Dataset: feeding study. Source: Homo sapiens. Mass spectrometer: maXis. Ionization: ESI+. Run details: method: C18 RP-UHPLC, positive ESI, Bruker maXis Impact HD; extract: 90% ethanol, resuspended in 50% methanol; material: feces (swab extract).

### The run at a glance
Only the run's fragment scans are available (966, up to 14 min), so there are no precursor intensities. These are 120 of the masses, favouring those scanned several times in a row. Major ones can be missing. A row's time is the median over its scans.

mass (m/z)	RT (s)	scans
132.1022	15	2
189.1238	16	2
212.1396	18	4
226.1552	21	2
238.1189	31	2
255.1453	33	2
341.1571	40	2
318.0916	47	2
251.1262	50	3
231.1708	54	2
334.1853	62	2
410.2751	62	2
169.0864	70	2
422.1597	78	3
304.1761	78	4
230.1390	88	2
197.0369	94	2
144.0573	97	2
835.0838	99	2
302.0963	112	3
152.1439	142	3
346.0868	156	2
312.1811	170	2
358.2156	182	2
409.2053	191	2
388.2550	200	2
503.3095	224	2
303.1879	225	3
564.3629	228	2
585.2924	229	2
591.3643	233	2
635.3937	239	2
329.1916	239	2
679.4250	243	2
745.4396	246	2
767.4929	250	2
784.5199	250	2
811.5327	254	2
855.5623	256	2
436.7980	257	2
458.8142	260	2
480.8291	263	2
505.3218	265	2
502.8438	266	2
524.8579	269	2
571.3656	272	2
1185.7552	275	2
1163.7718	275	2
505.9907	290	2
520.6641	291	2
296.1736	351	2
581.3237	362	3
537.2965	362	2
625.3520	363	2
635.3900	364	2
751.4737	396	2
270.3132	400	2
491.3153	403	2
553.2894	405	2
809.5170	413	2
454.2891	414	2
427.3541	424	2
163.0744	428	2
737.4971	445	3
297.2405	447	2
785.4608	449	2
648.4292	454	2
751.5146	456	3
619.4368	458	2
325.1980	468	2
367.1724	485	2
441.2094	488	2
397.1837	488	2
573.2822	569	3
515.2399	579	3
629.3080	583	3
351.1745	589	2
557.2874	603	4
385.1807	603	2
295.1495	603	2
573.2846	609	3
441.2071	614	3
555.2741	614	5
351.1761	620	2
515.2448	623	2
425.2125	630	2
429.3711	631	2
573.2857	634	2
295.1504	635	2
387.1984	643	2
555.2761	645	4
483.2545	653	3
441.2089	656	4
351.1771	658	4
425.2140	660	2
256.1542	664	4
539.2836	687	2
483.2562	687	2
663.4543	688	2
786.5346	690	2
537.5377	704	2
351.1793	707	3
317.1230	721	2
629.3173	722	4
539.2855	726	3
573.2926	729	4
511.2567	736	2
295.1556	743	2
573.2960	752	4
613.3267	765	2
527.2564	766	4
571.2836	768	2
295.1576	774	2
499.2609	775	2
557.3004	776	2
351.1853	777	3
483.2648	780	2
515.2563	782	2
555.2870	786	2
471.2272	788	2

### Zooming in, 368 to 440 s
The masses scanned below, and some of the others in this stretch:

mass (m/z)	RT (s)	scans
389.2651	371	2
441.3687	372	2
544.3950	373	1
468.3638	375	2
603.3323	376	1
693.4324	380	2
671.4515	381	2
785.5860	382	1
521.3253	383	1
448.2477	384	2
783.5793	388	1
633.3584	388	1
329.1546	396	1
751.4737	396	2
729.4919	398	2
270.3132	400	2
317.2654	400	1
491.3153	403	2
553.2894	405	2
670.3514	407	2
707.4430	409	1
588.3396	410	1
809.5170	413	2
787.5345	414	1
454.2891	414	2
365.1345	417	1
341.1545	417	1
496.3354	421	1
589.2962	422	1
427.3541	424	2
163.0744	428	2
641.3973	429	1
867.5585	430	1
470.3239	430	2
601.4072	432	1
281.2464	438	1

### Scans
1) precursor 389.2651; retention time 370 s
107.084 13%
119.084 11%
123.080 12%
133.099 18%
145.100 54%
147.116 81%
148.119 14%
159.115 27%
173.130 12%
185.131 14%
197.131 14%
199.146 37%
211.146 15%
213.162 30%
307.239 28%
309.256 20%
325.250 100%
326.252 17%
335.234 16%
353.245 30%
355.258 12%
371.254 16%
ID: The ion is C24H37O4+. A better scan would help confirm this.

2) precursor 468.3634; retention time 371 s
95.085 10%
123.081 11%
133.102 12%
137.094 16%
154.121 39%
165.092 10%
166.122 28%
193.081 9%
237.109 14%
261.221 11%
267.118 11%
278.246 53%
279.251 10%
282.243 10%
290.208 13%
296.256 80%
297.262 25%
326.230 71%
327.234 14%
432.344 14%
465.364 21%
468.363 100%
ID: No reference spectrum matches. No confident formula. Neutral losses: 2 H2O to 432.344.

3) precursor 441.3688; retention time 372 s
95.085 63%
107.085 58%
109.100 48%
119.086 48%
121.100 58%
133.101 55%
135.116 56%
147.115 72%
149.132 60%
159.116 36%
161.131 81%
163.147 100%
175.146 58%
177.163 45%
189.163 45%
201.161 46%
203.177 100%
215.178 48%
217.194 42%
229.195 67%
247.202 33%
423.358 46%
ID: The ion is C30H49O2+. Likely class: Prenol lipids.
Peak assignments:
95.085: C7H11+
107.085: C8H11+
109.100: C8H13+
119.086: C9H11+
121.100: C9H13+
133.101: C10H13+
135.116: C10H15+
149.132: C11H17+
159.116: C12H15+
177.163: C13H21+
189.163: C14H21+
215.178: C16H23+
217.194: C16H25+
229.195: C17H25+

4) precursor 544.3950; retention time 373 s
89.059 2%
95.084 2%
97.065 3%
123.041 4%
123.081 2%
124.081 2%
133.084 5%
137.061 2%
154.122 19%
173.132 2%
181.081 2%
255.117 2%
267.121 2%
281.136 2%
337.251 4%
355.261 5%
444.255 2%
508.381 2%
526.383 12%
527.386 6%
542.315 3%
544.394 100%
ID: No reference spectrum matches. No confident formula. Neutral losses: H2O to 526.383. Fragments with one fitting formula: 89.059 C4H9O2+.

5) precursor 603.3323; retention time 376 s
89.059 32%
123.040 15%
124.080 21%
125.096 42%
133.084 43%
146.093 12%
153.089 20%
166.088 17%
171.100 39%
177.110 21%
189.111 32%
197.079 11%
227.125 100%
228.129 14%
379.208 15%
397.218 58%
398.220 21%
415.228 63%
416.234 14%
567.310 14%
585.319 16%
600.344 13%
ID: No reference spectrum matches. No confident formula. Neutral losses: H2O to 585.319, 2 H2O to 567.310. Fragments with one fitting formula: 89.059 C4H9O2+. Possible markers: 89.059 (polyethylene glycol unit).

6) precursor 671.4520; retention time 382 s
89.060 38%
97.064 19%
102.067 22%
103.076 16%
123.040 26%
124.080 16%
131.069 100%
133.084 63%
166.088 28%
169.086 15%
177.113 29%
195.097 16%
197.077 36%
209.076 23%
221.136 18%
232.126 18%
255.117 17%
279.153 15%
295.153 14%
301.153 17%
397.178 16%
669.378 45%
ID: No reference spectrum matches. No confident formula. Fragments with one fitting formula: 89.060 C4H9O2+. Possible markers: 89.060 (polyethylene glycol unit).

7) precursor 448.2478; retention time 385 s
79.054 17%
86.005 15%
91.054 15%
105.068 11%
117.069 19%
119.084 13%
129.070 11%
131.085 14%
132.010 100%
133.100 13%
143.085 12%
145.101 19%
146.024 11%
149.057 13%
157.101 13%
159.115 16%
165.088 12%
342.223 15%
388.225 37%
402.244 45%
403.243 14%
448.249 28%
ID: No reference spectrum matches. Ranked ion formulas (unconfirmed): C20H38N3O6S+, score 0.09. Neutral losses: CH2O2 to 402.244, C2H4O2 to 388.225.

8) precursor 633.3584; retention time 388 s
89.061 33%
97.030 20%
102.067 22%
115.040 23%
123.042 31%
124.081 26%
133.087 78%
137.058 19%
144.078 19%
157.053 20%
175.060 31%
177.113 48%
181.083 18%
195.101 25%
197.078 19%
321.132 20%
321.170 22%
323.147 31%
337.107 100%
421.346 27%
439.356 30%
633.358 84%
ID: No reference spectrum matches. No confident formula. Fragments with one fitting formula: 89.061 C4H9O2+. Possible markers: 89.061 (polyethylene glycol unit).

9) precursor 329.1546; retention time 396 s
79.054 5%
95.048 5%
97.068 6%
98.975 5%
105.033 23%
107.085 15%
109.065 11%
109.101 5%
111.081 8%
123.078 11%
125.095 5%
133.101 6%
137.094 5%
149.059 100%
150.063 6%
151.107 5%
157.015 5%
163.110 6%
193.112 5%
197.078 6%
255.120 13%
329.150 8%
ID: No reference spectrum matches. Ranked ion formulas (unconfirmed): C15H25N2O4S+, score 0.12.

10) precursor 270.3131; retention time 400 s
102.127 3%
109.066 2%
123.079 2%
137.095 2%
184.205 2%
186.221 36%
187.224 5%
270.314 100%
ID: Tentative composition C18H40N+. A better scan would help confirm this.
Peak assignments:
102.127: C6H16N+
184.205: C12H26N+ loss of C6H14
186.221: C12H28N+ loss of C6H12
270.314: C18H40N+ precursor

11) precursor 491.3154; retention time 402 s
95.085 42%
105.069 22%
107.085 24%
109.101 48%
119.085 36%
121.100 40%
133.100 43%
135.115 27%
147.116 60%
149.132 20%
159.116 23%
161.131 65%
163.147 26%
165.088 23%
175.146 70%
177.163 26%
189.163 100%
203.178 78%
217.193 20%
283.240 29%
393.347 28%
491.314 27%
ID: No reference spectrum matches. Ranked ion formulas (unconfirmed): C24H47N2O6S+, score 0.09.

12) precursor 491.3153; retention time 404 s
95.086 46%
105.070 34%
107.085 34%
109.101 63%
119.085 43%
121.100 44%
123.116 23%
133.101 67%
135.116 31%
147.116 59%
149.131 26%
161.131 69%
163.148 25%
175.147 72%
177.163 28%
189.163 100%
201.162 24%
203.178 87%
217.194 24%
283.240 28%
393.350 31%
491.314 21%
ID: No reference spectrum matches. Ranked ion formulas (unconfirmed): C24H47N2O6S+, score 0.10.

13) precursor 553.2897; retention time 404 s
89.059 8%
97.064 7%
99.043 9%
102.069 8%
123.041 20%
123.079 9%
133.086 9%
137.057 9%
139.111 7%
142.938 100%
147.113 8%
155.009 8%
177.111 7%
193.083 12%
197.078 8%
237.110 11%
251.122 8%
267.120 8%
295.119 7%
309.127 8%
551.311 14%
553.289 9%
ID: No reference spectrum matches. No confident formula. Fragments with one fitting formula: 89.059 C4H9O2+.

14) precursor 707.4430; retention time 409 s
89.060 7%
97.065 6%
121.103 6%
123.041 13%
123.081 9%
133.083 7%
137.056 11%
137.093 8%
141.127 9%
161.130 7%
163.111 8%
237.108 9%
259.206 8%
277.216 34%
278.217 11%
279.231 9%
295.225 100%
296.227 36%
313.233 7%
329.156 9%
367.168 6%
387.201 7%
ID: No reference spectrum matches. No confident formula. Fragments with one fitting formula: 121.103 C9H13+, 89.060 C4H9O2+.

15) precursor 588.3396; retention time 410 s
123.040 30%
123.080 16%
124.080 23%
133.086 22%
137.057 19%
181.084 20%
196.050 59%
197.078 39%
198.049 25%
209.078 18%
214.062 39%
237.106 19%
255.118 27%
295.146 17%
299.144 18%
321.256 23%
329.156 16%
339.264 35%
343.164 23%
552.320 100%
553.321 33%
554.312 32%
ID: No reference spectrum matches. No confident formula. Neutral losses: 2 H2O to 552.320.

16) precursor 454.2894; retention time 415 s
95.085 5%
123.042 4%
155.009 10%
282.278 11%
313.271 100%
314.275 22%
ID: A weak lead: LPE 16:0, C21H44NO7P, [M+H]+. A better scan would help confirm this.
Peak assignments:
95.085: C7H11+
282.278: C18H36NO+
313.271: C19H37O3+

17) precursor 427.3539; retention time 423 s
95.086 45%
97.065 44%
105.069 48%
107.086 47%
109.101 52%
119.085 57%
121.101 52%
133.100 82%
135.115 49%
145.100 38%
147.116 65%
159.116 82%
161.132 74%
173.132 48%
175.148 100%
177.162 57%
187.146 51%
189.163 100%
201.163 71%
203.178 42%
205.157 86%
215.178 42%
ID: The ion is C29H47O2+.
Peak assignments:
95.086: C7H11+
97.065: C6H9O+
105.069: C8H9+
107.086: C8H11+
109.101: C8H13+
119.085: C9H11+
121.101: C9H13+
133.100: C10H13+
145.100: C11H13+
147.116: C11H15+
159.116: C12H15+
161.132: C12H17+
173.132: C13H17+
175.148: C13H19+
177.162: C13H21+
189.163: C14H21+
201.163: C15H21+
203.178: C15H23+
215.178: C16H23+

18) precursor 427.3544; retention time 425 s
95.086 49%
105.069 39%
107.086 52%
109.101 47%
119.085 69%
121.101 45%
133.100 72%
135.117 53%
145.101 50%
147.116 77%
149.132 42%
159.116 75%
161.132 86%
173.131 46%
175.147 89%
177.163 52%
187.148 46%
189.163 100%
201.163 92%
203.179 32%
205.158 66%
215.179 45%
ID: Tentative composition C29H47O2+.
Peak assignments:
95.086: C7H11+
105.069: C8H9+
107.086: C8H11+
109.101: C8H13+
119.085: C9H11+
121.101: C9H13+
133.100: C10H13+
135.117: C10H15+
145.101: C11H13+
147.116: C11H15+
149.132: C11H17+
159.116: C12H15+
161.132: C12H17+
175.147: C13H19+
177.163: C13H21+
187.148: C14H19+
189.163: C14H21+
201.163: C15H21+
203.179: C15H23+
205.158: C14H21O+
215.179: C16H23+

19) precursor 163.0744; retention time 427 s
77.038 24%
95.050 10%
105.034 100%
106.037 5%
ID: Ion C10H11O2+, likely [M+H]+ of C10H10O2; structure open. A better scan would help confirm this.
Ranked candidates for C10H10O2 [M+H]+:
Benzoylacetone, CC(=O)CC(=O)c1ccccc1 0.32
1-(7-methoxycyclohepta-1,3,4,6-tetraen-1-yl)ethanone, COC1=CC=C=CC=C1C(C)=O 0.06
Allyl benzoate, C=CCOC(=O)c1ccccc1 0.05
not listed 0.57
Peak assignments:
77.038: C6H5+ loss of C4H6O2
95.050: C6H7O+ loss of C4H4O
105.034: C7H5O+ loss of C3H6O

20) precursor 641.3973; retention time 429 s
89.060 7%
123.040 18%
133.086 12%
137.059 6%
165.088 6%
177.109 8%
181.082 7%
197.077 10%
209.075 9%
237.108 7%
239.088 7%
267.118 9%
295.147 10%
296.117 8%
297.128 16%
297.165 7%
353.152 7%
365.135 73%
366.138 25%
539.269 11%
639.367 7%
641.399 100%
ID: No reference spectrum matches. No confident formula. Fragments with one fitting formula: 89.060 C4H9O2+.

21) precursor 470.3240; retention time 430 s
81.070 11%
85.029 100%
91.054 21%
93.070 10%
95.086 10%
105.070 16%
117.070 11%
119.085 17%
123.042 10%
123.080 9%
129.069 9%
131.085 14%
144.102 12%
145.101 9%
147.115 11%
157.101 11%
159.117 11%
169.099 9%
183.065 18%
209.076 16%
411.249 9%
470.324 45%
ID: A weak lead: CAR 22:7, C29H43NO4, [M+H]+.
Peak assignments:
81.070: C6H9+
85.029: C4H5O2+
91.054: C7H7+
93.070: C7H9+
95.086: C7H11+
105.070: C8H9+
117.070: C9H9+
119.085: C9H11+
123.080: C8H11O+
129.069: C10H9+
131.085: C10H11+
144.102: C7H14NO2+
145.101: C11H13+
157.101: C12H13+
159.117: C12H15+
183.065: C9H11O4+
470.324: C29H44NO4+ precursor

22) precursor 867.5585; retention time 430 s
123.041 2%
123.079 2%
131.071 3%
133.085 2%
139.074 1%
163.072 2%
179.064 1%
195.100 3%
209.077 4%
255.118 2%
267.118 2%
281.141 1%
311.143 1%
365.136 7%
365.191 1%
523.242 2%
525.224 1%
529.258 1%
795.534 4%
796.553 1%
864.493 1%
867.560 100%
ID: Tentative composition C49H80NaO11+. Another ion of the same compound would help confirm this.
Peak assignments:
123.041: C5H8NaO2+
131.071: C6H11O3+
163.072: C8H12NaO2+
195.100: C9H16NaO3+
209.077: C9H14NaO4+
281.141: C15H21O5+
529.258: C24H42NaO11+
867.560: C49H80NaO11+ precursor

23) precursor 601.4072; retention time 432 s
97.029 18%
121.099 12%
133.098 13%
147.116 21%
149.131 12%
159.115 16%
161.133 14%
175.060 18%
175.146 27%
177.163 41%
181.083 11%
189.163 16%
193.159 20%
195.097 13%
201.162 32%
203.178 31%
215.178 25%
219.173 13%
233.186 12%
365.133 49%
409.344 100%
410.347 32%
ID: The ion is C36H57O7+.
Peak assignments:
97.029: C5H5O2+
147.116: C11H15+
161.133: C12H17+
175.060: C7H11O5+
177.163: C13H21+
189.163: C14H21+
193.159: C13H21O+
215.178: C16H23+
219.173: C15H23O+
409.344: C29H45O+

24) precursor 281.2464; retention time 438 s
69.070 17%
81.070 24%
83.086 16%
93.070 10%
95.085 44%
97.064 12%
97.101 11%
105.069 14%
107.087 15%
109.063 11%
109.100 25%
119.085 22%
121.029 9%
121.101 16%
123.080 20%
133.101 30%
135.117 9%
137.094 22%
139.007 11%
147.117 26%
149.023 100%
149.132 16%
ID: Ion C18H33O2+, likely [M+H]+ of C18H32O2; structure open. Likely class: Fatty Acyls.
Peak assignments:
69.070: C5H9+
81.070: C6H9+
83.086: C6H11+
93.070: C7H9+
95.085: C7H11+
97.064: C6H9O+
97.101: C7H13+
105.069: C8H9+
107.087: C8H11+
109.100: C8H13+
119.085: C9H11+
121.101: C9H13+
123.080: C8H11O+
133.101: C10H13+
135.117: C10H15+
147.117: C11H15+
149.132: C11H17+

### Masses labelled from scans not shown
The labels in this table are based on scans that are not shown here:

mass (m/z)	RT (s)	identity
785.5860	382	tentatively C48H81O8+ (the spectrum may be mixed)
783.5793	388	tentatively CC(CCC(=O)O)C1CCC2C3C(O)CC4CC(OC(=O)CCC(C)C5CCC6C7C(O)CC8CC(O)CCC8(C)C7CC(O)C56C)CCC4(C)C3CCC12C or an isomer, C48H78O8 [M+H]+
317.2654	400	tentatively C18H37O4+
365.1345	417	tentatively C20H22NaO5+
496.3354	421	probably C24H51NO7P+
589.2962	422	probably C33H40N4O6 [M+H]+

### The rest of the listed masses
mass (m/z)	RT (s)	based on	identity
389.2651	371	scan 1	probably C24H37O4+
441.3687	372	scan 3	C30H49O2+
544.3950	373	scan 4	no label
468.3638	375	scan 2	no label
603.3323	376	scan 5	no label
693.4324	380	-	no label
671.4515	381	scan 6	no label
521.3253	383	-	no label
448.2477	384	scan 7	no label
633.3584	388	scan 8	no label
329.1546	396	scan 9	no label
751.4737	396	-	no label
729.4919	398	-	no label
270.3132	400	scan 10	tentatively C18H40N+
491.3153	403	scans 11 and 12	no label
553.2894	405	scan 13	no label
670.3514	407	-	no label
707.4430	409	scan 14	no label
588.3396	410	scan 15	no label
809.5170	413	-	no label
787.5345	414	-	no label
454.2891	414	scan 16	tentatively LPE 16:0, C21H44NO7P [M+H]+
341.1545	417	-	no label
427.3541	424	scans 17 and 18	C29H47O2+
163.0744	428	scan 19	probably C10H10O2 [M+H]+
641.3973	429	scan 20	no label
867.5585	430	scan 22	tentatively C49H80NaO11+
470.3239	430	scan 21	tentatively CAR 22:7, C29H43NO4 [M+H]+
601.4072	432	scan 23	C36H57O7+
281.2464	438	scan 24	probably C18H32O2 [M+H]+